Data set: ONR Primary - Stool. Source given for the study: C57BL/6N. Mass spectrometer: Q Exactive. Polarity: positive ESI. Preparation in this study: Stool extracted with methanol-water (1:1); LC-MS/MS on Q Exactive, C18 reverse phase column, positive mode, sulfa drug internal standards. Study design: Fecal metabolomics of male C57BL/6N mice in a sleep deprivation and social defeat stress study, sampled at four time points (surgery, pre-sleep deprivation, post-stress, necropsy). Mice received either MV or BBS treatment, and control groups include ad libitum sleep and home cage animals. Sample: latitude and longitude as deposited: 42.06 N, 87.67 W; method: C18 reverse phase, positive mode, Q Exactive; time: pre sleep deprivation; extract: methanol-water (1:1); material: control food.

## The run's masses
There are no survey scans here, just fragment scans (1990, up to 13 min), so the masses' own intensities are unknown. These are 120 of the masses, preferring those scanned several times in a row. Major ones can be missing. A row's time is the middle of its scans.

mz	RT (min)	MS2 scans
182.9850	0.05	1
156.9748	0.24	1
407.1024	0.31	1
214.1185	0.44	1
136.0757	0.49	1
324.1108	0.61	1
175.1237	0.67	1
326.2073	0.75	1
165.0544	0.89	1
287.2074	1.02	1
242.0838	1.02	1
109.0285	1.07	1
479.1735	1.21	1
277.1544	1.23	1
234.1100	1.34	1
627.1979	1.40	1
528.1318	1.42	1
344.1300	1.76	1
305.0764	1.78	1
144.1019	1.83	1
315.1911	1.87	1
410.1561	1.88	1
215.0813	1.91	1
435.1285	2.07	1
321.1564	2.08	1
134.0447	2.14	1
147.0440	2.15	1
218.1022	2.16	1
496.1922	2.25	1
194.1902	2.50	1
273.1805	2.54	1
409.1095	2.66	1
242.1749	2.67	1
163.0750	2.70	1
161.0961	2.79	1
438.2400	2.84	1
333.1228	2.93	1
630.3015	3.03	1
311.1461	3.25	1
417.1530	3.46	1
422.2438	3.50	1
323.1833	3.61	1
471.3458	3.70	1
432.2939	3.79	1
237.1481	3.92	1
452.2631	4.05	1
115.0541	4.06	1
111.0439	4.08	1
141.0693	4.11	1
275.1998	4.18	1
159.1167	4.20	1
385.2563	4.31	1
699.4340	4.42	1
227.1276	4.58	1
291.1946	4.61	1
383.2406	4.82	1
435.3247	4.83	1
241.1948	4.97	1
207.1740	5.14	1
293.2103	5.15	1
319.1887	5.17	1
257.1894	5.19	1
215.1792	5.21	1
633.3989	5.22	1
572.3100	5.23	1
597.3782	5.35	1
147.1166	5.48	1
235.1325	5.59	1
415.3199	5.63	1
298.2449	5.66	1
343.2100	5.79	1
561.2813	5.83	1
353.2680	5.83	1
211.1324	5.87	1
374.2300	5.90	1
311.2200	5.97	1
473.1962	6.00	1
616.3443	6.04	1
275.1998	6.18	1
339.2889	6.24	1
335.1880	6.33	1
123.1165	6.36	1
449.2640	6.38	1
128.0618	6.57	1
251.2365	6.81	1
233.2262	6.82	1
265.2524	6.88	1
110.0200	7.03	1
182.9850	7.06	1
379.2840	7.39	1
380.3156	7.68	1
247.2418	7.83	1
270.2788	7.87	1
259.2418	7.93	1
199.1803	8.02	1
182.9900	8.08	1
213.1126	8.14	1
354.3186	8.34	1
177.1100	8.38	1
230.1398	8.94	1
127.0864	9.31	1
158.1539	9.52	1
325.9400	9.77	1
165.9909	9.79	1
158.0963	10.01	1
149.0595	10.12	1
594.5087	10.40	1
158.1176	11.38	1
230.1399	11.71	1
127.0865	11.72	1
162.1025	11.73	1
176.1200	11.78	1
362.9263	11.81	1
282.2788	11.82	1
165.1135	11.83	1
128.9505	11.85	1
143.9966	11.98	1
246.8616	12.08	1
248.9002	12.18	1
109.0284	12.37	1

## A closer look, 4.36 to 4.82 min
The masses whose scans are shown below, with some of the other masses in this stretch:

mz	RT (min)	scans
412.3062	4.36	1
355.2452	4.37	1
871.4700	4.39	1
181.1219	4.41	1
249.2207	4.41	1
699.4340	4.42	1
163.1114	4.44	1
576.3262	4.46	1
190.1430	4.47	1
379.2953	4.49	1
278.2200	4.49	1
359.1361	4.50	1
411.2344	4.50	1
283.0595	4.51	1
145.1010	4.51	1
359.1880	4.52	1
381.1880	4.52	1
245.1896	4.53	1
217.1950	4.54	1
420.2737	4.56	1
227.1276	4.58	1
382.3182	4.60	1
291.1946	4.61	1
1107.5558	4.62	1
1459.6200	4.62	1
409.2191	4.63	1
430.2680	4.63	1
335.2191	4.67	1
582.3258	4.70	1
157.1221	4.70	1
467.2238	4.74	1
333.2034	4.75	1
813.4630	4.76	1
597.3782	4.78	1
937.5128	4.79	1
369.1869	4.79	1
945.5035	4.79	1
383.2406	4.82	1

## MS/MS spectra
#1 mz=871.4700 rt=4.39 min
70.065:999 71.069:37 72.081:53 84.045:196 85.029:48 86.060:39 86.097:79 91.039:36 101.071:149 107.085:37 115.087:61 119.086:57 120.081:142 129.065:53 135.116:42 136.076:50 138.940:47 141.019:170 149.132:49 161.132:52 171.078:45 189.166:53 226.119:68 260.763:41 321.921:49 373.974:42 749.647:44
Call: Fragments with one fitting formula: 161.132 C12H17+, 141.019 C6H5O4+, 129.065 C5H9N2O2+, 120.081 C8H10N+, 119.086 C9H11+, 115.087 C5H11N2O+, 101.071 C4H9N2O+, 86.097 C5H12N+, 84.045 C4H6NO+, 72.081 C4H10N+, 70.065 C4H8N+.

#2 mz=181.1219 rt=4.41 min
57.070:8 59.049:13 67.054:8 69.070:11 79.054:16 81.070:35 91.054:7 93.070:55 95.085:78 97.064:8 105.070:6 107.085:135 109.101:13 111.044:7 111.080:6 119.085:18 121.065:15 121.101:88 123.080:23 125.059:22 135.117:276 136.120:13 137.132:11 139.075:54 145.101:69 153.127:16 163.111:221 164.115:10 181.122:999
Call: Level 2: Dihydroactinidiolide | C11H16O2 | [M+H]+ | CC1(C)CCCC2(C)OC(=O)C=C12 A positional isomer or stereoisomer could give the same spectrum. Compound class: Organoheterocyclic compounds / Benzofurans.
Fragment ions:
181.122 C11H17O2+ (precursor)
163.111 C11H15O+ (H2O lost)
153.127 C10H17O+ (CO lost)
145.101 C11H13+ (2 H2O lost)
139.075 C8H11O2+ (C3H6 lost)
137.132 C10H17+ (CO2 lost)
135.117 C10H15+ (CH2O2 lost)
125.059 C7H9O2+ (C4H8 lost)
123.080 C8H11O+ (C3H6O lost)
121.101 C9H13+ (C2H4O2 lost)
121.065 C8H9O+ (C3H8O lost)
119.085 C9H11+ (C2H6O2 lost)
111.044 C6H7O2+ (C5H10 lost)
109.101 C8H13+ (C3H4O2 lost)
107.085 C8H11+ (C3H6O2 lost)
105.070 C8H9+ (C3H8O2 lost)
97.064 C6H9O+ (C5H8O lost)
95.085 C7H11+ (C4H6O2 lost)
93.070 C7H9+ (C4H8O2 lost)
91.054 C7H7+ (C4H10O2 lost)
81.070 C6H9+ (C5H8O2 lost)
79.054 C6H7+ (C5H10O2 lost)
69.070 C5H9+ (C6H8O2 lost)
67.054 C5H7+ (C6H10O2 lost)
59.049 C3H7O+ (C8H10O lost)
57.070 C4H9+ (C7H8O2 lost)

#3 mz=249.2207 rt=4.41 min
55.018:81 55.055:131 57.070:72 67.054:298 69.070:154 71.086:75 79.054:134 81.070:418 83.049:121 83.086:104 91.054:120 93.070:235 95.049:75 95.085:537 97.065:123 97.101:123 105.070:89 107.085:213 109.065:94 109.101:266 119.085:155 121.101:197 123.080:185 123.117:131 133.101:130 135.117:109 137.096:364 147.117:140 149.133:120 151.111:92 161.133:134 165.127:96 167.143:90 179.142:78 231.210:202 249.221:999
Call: The ion is C17H29O+.
Fragment ions:
249.221 C17H29O+ (precursor)
231.210 C17H27+ (H2O lost)
179.142 C12H19O+ (C5H10 lost)
167.143 C11H19O+ (C6H10 lost)
165.127 C11H17O+ (C6H12 lost)
161.133 C12H17+ (C5H12O lost)
151.111 C10H15O+ (C7H14 lost)
149.133 C11H17+ (C6H12O lost)
147.117 C11H15+ (C6H14O lost)
137.096 C9H13O+ (C8H16 lost)
135.117 C10H15+ (C7H14O lost)
133.101 C10H13+ (C7H16O lost)
123.117 C9H15+ (C8H14O lost)
123.080 C8H11O+ (C9H18 lost)
121.101 C9H13+ (C8H16O lost)
119.085 C9H11+ (C8H18O lost)
109.101 C8H13+ (C9H16O lost)
109.065 C7H9O+ (C10H20 lost)
107.085 C8H11+ (C9H18O lost)
105.070 C8H9+ (C9H20O lost)
97.101 C7H13+ (C10H16O lost)
97.065 C6H9O+ (C11H20 lost)
95.085 C7H11+ (C10H18O lost)
95.049 C6H7O+ (C11H22 lost)
93.070 C7H9+ (C10H20O lost)
91.054 C7H7+ (C10H22O lost)
83.086 C6H11+ (C11H18O lost)
83.049 C5H7O+ (C12H22 lost)
81.070 C6H9+ (C11H20O lost)
79.054 C6H7+ (C11H22O lost)
71.086 C5H11+ (C12H18O lost)
69.070 C5H9+ (C12H20O lost)
67.054 C5H7+ (C12H22O lost)
57.070 C4H9+ (C13H20O lost)
55.055 C4H7+ (C13H22O lost)
55.018 C3H3O+ (C14H26 lost)

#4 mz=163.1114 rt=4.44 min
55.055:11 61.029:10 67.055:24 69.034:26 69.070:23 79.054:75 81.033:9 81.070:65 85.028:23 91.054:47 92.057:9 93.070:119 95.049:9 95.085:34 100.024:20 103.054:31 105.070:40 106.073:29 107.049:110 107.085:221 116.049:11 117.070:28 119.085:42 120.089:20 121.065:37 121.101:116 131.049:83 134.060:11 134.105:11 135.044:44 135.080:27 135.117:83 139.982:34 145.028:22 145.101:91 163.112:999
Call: Appears at about the same time as scan 2, and together they fit one molecule, C11H16O2, as [M+H]+ there and [M+H-H2O]+ here. So this ion is probably C11H15O+.
Fragment ions:
163.112 C11H15O+ (precursor)
145.101 C11H13+ (H2O lost)
135.117 C10H15+ (CO lost)
135.080 C9H11O+ (C2H4 lost)
121.101 C9H13+ (C2H2O lost)
121.065 C8H9O+ (C3H6 lost)
119.085 C9H11+ (C2H4O lost)
117.070 C9H9+ (C2H6O lost)
107.085 C8H11+ (C3H4O lost)
107.049 C7H7O+ (C4H8 lost)
105.070 C8H9+ (C3H6O lost)
103.054 C8H7+ (C3H8O lost)
95.085 C7H11+ (C4H4O lost)
95.049 C6H7O+ (C5H8 lost)
93.070 C7H9+ (C4H6O lost)
91.054 C7H7+ (C4H8O lost)
81.070 C6H9+ (C5H6O lost)
81.033 C5H5O+ (C6H10 lost)
79.054 C6H7+ (C5H8O lost)
69.070 C5H9+ (C6H6O lost)
69.034 C4H5O+ (C7H10 lost)
67.055 C5H7+ (C6H8O lost)
55.055 C4H7+ (C7H8O lost)

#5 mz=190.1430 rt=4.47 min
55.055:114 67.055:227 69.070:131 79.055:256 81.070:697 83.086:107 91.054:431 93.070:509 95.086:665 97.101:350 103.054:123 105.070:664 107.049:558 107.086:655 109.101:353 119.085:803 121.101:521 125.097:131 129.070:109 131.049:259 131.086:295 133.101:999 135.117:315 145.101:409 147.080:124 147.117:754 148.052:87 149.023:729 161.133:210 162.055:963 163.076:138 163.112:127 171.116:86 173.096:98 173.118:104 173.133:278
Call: The ion is C9H20NO3+. This scan alone may not settle the call.

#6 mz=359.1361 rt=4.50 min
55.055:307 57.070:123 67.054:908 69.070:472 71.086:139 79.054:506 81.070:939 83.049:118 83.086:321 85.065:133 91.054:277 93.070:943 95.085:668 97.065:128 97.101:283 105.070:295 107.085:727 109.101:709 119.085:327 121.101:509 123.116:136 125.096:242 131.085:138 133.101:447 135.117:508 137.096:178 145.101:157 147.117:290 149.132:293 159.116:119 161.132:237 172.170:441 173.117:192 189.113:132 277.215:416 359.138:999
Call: [M+Na]+ of C20H20N2O3; best candidate, uncertain: COc1cc(C=CC(=O)NCCc2c[nH]c3ccccc23)ccc1O. This ion alone may not settle the call.
Fragment ions:
359.138 C20H20N2NaO3+ (precursor)
161.132 C12H17+ (C8H3N2NaO3 lost)
159.116 C12H15+
147.117 C11H15+
145.101 C11H13+
137.096 C9H13O+
135.117 C10H15+
133.101 C10H13+
131.085 C10H11+
125.096 C8H13O+
123.116 C9H15+
121.101 C9H13+
119.085 C9H11+
109.101 C8H13+
107.085 C8H11+
105.070 C8H9+
97.101 C7H13+
97.065 C6H9O+
95.085 C7H11+
93.070 C7H9+
91.054 C7H7+
85.065 C5H9O+
83.086 C6H11+
83.049 C5H7O+
81.070 C6H9+
79.054 C6H7+
71.086 C5H11+
69.070 C5H9+
67.054 C5H7+
57.070 C4H9+
55.055 C4H7+

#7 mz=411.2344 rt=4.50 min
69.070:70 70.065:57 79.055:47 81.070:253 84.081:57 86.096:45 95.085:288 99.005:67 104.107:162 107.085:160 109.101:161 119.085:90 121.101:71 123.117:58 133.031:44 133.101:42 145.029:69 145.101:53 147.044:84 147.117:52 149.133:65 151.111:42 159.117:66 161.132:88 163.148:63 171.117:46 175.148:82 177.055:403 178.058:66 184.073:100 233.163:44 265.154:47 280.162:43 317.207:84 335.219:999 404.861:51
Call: Fragments with one fitting formula: 163.148 C12H19+, 161.132 C12H17+, 159.117 C12H15+, 149.133 C11H17+, 147.117 C11H15+, 145.101 C11H13+, 123.117 C9H15+, 121.101 C9H13+, 119.085 C9H11+, 109.101 C8H13+, 107.085 C8H11+, 104.107 C5H14NO+, 95.085 C7H11+, 84.081 C5H10N+, 81.070 C6H9+, 70.065 C4H8N+, 69.070 C5H9+.

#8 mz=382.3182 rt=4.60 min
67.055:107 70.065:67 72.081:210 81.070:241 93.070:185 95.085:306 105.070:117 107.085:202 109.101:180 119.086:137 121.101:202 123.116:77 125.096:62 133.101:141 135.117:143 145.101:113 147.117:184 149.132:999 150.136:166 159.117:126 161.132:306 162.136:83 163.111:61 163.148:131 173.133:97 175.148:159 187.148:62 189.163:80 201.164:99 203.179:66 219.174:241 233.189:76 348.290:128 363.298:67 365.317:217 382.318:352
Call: Best ion formula, uncertain: C27H41O+. What was isolated is the M+1 isotope of that ion.

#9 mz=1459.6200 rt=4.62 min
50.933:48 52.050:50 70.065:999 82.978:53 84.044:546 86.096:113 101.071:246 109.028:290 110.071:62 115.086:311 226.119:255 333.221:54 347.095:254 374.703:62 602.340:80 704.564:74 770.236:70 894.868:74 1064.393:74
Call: Fragments with one fitting formula: 115.086 C5H11N2O+, 110.071 C5H8N3+, 101.071 C4H9N2O+, 86.096 C5H12N+, 84.044 C4H6NO+, 70.065 C4H8N+.

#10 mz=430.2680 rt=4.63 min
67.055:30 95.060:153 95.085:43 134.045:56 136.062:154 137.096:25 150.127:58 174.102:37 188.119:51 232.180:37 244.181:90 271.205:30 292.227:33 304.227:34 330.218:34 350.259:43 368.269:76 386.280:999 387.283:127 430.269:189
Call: Formula candidates: C24H36N3O4+ 0.38. Mass differences fit CO2 to 386.280. Fragments with one fitting formula: 150.127 C10H16N+, 136.062 C5H6N5+, 95.060 C5H7N2+.

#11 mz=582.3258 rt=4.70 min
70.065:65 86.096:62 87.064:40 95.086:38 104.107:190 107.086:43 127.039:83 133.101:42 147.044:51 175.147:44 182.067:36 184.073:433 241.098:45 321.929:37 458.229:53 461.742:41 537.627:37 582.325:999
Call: Fragments with one fitting formula: 133.101 C10H13+, 127.039 C6H7O3+, 107.086 C8H11+, 104.107 C5H14NO+, 95.086 C7H11+, 86.096 C5H12N+, 70.065 C4H8N+.

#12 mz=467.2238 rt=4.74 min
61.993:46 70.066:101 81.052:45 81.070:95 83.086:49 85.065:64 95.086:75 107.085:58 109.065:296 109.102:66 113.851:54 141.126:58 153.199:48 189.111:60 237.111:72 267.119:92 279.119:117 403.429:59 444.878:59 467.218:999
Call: Fragments with one fitting formula: 109.102 C8H13+, 109.065 C7H9O+, 107.085 C8H11+, 95.086 C7H11+, 85.065 C5H9O+, 83.086 C6H11+, 81.070 C6H9+, 70.066 C4H8N+.

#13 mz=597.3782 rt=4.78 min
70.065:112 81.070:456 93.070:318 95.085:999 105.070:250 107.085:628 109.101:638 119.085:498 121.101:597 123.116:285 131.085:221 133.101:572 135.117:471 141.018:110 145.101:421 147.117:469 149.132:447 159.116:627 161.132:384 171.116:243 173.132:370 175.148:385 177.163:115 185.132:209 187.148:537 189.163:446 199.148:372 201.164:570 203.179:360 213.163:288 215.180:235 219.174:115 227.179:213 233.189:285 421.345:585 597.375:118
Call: Mass differences fit C6H8O6 to 421.345. Fragments with one fitting formula: 173.132 C13H17+, 171.116 C13H15+, 161.132 C12H17+, 159.116 C12H15+, 149.132 C11H17+, 147.117 C11H15+, 145.101 C11H13+, 135.117 C10H15+, 133.101 C10H13+, 131.085 C10H11+, 123.116 C9H15+, 121.101 C9H13+, 119.085 C9H11+, 109.101 C8H13+, 107.085 C8H11+, 105.070 C8H9+, 95.085 C7H11+, 93.070 C7H9+, 81.070 C6H9+, 70.065 C4H8N+.

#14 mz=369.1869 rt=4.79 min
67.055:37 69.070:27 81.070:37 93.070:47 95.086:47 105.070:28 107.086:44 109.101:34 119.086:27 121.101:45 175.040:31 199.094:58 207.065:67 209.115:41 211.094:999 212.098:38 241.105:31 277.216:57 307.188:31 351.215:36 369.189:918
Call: Formula candidates: C17H30NaO7+ 0.08.

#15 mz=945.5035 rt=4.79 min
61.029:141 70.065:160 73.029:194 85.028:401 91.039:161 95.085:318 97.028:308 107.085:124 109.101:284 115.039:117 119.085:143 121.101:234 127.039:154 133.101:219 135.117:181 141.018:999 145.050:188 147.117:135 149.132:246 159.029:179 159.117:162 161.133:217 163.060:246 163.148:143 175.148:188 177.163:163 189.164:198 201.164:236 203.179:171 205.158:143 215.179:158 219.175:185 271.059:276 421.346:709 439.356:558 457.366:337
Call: Fragments with one fitting formula: 163.148 C12H19+, 161.133 C12H17+, 159.117 C12H15+, 149.132 C11H17+, 147.117 C11H15+, 145.050 C6H9O4+, 135.117 C10H15+, 133.101 C10H13+, 127.039 C6H7O3+, 121.101 C9H13+, 119.085 C9H11+, 115.039 C5H7O3+, 109.101 C8H13+, 107.085 C8H11+, 97.028 C5H5O2+, 95.085 C7H11+, 91.039 C3H7O3+, 85.028 C4H5O2+, 73.029 C3H5O2+, 70.065 C4H8N+, 61.029 C2H5O2+.

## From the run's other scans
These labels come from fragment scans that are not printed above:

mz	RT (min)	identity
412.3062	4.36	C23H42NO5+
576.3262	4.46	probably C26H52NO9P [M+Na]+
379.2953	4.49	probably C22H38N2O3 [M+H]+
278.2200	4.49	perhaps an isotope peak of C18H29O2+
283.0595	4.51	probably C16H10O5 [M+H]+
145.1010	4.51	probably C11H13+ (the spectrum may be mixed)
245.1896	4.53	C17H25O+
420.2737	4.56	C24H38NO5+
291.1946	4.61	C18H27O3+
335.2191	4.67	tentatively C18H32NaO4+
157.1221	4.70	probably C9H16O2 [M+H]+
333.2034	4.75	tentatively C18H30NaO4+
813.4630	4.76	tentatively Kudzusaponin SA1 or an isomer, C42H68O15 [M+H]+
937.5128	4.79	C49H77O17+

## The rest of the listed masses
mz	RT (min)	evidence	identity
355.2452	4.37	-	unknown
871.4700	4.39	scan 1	unknown
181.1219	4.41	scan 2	putatively Dihydroactinidiolide, C11H16O2 [M+H]+
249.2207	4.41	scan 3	C17H29O+
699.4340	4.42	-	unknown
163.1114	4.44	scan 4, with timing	probably [M+H-H2O]+ of the molecule that gives 181.1219 (putatively Dihydroactinidiolide)
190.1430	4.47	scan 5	probably C9H20NO3+
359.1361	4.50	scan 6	tentatively COc1cc(C=CC(=O)NCCc2c[nH]c3ccccc23)ccc1O, C20H20N2O3 [M+Na]+
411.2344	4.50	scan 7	unknown
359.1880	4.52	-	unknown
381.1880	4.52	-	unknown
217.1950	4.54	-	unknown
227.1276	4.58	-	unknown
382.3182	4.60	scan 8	perhaps an isotope peak of C27H41O+
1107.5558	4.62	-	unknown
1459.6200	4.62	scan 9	unknown
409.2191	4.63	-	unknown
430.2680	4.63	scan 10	unknown
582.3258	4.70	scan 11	unknown
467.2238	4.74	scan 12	unknown
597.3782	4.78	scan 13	unknown
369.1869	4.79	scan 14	unknown
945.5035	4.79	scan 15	unknown
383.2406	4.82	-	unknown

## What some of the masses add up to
- At 4.41 min, 2 masses probably come from one molecule, putatively Dihydroactinidiolide (C11H16O2): 181.1219 [M+H]+ and 163.1114 [M+H-H2O]+.